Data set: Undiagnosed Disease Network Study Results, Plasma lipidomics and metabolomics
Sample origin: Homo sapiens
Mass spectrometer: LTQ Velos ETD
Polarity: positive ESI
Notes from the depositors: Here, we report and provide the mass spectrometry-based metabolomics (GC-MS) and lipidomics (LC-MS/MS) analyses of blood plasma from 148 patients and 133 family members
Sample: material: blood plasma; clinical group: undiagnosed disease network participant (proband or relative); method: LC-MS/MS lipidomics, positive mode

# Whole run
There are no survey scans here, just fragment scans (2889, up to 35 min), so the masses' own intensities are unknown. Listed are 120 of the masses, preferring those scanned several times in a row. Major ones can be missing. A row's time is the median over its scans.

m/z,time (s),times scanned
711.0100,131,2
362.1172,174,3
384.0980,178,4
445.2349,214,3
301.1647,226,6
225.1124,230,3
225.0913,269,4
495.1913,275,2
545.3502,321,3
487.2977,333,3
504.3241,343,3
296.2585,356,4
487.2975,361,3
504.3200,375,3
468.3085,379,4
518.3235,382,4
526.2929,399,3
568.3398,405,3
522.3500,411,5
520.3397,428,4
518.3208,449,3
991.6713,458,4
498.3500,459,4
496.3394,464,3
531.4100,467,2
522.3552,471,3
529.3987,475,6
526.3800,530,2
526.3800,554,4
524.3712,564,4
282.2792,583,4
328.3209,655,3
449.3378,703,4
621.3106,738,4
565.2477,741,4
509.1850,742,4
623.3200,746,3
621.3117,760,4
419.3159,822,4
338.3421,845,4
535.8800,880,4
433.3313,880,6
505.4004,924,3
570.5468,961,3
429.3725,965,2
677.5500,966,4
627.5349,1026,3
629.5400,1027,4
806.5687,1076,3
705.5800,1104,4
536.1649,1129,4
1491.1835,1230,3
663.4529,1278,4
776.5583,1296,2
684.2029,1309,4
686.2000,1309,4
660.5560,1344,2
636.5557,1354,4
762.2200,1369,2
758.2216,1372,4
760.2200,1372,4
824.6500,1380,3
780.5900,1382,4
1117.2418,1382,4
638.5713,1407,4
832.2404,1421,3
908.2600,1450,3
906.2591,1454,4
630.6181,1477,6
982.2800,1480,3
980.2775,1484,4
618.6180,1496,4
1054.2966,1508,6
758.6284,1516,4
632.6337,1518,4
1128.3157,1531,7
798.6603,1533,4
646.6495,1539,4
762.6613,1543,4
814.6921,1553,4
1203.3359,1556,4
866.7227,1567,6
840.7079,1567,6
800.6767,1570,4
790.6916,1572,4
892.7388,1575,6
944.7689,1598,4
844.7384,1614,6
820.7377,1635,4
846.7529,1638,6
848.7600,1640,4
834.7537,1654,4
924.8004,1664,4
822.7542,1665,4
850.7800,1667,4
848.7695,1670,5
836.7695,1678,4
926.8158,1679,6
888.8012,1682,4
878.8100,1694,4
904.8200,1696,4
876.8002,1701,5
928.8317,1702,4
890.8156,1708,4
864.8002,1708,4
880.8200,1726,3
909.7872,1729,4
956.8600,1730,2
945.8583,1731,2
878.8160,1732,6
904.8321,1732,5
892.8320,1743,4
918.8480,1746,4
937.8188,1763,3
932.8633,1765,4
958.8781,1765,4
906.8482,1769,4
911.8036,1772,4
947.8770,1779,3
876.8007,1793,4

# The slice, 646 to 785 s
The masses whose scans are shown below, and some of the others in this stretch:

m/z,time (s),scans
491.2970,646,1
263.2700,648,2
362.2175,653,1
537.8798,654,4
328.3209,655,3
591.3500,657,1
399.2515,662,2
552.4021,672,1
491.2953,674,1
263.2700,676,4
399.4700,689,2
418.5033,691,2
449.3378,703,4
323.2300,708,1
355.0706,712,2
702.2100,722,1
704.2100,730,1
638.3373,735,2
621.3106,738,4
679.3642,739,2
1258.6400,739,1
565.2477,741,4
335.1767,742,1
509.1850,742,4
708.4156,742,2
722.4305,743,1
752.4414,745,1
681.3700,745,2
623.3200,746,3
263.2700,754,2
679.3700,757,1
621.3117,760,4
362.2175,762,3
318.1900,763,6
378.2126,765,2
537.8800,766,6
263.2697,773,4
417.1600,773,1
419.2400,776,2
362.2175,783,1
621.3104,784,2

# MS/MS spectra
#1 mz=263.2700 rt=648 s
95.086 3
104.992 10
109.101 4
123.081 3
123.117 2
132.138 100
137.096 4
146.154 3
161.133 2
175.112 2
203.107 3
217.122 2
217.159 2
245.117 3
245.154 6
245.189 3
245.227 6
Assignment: Best ion formula, uncertain: C14H35N2O2+. Estimated probability 0.74.
Annotated peaks: 132.138 C7H18NO+

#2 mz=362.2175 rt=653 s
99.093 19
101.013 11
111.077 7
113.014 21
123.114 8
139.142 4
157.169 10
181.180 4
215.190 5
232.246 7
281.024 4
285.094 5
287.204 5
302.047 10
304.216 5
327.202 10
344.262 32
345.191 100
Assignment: Ion C17H32NO7+, likely [M+NH4]+ of C17H28O7; structure open. This scan alone may not settle the call. Estimated probability 0.73.
Annotated peaks: 345.191 C17H29O7+ loss of NH3

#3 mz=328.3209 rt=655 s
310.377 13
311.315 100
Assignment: Ion formula C20H42NO2+; adduct and structure open. Some main peaks are unassigned, so the spectrum may be mixed.

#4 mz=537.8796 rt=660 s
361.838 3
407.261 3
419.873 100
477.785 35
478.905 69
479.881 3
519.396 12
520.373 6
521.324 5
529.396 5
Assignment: Likely inorganic or metal-containing ion. Estimated probability 0.65.

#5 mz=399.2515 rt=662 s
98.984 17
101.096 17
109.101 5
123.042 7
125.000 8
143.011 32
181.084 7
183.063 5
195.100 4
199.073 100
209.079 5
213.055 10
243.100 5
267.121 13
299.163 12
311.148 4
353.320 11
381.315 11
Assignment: Likely Tri(butoxyethyl)phosphate, CCCCOCCOP(=O)(OCCOCCCC)OCCOCCCC or a close isomer (C18H39O7P, [M+H]+). Estimated probability 0.86.
Annotated peaks: 299.163 C12H28O6P+ | 243.100 C8H20O6P+ | 199.073 C6H16O5P+ | 143.011 C2H8O5P+ | 125.000 C2H6O4P+ | 109.101 C8H13+ | 101.096 C6H13O+ | 98.984 H4O4P+
Chance of each structure for C18H39O7P [M+H]+: 0.41 Tri(butoxyethyl)phosphate, CCCCOCCOP(=O)(OCCOCCCC)OCCOCCCC | 0.59 not listed

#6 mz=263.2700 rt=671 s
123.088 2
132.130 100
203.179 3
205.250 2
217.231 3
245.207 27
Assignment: Best ion formula, uncertain: C14H35N2O2+. This scan alone may not settle the call. Some main peaks are unassigned, so the spectrum may be mixed.

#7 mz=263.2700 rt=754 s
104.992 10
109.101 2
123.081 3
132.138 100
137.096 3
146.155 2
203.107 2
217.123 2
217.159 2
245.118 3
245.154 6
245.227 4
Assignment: Best ion formula, uncertain: C14H35N2O2+. Estimated probability 0.74.
Annotated peaks: 132.138 C7H18NO+

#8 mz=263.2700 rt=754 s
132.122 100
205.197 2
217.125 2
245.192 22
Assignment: Best ion formula, uncertain: C14H35N2O2+. This scan alone may not settle the call. Some main peaks are unassigned, so the spectrum may be mixed.

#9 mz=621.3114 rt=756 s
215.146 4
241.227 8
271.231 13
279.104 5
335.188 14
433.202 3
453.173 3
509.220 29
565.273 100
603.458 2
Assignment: Ion formula C33H51O7P2+; adduct and structure open. This scan alone may not settle the call. Some main peaks are unassigned, so the spectrum may be mixed.

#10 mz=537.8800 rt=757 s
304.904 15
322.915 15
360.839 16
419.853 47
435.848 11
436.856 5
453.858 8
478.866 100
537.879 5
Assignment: Likely inorganic or metal-containing ion. Estimated probability 0.80.

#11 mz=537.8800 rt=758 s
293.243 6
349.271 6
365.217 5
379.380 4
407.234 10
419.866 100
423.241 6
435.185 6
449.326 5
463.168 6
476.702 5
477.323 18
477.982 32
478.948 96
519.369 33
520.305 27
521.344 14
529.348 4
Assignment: Likely inorganic or metal-containing ion. This scan alone may not settle the call. Estimated probability 0.78.

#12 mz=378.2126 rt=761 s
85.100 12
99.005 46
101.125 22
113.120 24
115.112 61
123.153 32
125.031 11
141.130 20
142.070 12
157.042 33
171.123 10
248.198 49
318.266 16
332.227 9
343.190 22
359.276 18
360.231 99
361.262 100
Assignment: Best ion formula, uncertain: C17H32NO8+. This scan alone may not settle the call.

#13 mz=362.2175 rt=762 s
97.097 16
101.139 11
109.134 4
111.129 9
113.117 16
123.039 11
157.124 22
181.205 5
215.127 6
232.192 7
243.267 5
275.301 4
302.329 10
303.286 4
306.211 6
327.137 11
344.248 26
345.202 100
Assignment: Ion formula C17H32NO7+; adduct and structure open. This scan alone may not settle the call.

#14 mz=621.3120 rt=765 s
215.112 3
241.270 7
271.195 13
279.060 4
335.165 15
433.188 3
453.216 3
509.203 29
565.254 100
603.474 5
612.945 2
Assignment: Ion formula C33H51O7P2+; adduct and structure open. This scan alone may not settle the call.

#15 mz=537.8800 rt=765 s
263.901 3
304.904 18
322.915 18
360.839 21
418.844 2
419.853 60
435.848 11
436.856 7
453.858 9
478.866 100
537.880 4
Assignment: Likely inorganic or metal-containing ion. Estimated probability 0.80.

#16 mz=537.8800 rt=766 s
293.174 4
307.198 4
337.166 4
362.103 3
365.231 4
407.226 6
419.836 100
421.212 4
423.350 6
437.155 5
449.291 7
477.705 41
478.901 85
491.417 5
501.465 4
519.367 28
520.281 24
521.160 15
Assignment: Likely inorganic or metal-containing ion. This scan alone may not settle the call. Estimated probability 0.78.

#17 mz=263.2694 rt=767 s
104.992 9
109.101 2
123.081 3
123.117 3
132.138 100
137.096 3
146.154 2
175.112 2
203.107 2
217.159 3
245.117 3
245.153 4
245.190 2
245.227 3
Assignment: Best ion formula, uncertain: C14H35N2O2+. Estimated probability 0.74.
Annotated peaks: 132.138 C7H18NO+

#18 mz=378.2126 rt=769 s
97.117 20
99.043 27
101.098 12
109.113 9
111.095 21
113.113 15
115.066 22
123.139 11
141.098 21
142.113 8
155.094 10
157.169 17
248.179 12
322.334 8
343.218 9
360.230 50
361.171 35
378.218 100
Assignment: Small ions: 157.169 C9H21N2+.

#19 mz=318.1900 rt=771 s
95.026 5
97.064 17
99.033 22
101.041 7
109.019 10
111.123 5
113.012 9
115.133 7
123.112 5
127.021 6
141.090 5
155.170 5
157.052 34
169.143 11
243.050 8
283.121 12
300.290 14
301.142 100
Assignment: Ion formula C15H28NO6+; adduct and structure open. This scan alone may not settle the call. Some main peaks are unassigned, so the spectrum may be mixed.

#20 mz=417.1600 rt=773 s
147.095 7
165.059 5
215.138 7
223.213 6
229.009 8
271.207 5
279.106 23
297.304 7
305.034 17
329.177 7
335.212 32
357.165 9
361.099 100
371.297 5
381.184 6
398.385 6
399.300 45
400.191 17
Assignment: Best ion formula, uncertain: C22H27Cl2N4+.

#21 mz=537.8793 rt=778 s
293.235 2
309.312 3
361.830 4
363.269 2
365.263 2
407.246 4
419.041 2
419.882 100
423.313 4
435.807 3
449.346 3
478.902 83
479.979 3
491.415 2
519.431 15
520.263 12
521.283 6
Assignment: Likely inorganic or metal-containing ion. This scan alone may not settle the call. Estimated probability 0.78.

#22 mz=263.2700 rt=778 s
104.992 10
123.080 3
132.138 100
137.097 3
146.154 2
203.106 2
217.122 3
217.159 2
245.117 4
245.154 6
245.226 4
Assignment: Best ion formula, uncertain: C14H35N2O2+. Estimated probability 0.74.
Annotated peaks: 132.138 C7H18NO+

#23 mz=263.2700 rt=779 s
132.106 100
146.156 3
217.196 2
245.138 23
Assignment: Best ion formula, uncertain: C14H35N2O2+. This scan alone may not settle the call. Some main peaks are unassigned, so the spectrum may be mixed.

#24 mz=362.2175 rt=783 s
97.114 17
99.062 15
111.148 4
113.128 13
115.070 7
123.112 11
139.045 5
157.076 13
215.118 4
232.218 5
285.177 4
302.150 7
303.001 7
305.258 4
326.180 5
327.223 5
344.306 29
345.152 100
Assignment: Ion formula C17H32NO7+; adduct and structure open. This scan alone may not settle the call.

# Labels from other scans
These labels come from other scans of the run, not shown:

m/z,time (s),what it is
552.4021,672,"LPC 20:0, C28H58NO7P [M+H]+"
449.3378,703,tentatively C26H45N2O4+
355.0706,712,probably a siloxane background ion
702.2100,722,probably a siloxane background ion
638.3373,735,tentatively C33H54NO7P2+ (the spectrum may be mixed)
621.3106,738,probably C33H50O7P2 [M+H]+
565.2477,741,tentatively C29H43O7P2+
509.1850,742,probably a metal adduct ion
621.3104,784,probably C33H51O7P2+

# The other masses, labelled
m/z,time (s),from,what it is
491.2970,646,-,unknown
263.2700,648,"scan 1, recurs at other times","tentatively C14H35N2O2+ (perhaps background, or a peak's tail)"
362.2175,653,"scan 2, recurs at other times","probably C17H28O7 [M+NH4]+ (perhaps background, or a peak's tail)"
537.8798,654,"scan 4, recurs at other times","probably an inorganic or metal-containing ion (perhaps background, or a peak's tail)"
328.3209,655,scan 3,probably C20H42NO2+ (the spectrum may be mixed)
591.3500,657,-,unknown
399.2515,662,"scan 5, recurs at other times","likely Tri(butoxyethyl)phosphate or an isomer, C18H39O7P [M+H]+, usually a lab contaminant (perhaps background, or a peak's tail)"
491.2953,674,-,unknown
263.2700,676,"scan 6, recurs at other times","tentatively C14H35N2O2+ (the spectrum may be mixed) (perhaps background, or a peak's tail)"
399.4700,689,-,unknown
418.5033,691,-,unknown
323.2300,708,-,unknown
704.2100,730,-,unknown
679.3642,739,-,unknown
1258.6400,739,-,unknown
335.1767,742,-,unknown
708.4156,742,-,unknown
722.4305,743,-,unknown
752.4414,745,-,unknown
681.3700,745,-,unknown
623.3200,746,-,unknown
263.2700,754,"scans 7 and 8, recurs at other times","tentatively C14H35N2O2+ (perhaps background, or a peak's tail)"
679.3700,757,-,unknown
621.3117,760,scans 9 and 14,probably C33H51O7P2+ (the spectrum may be mixed)
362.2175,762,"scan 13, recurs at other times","probably C17H32NO7+ (perhaps background, or a peak's tail)"
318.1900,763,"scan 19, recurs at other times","probably C15H28NO6+ (the spectrum may be mixed) (perhaps background, or a peak's tail)"
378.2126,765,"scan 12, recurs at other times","tentatively C17H32NO8+ (perhaps background, or a peak's tail)"
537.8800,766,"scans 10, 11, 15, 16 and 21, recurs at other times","probably an inorganic or metal-containing ion (perhaps background, or a peak's tail)"
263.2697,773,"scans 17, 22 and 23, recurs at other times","tentatively C14H35N2O2+ (perhaps background, or a peak's tail)"
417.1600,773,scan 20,tentatively C22H27Cl2N4+
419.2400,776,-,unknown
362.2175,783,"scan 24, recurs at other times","probably C17H32NO7+ (perhaps background, or a peak's tail)"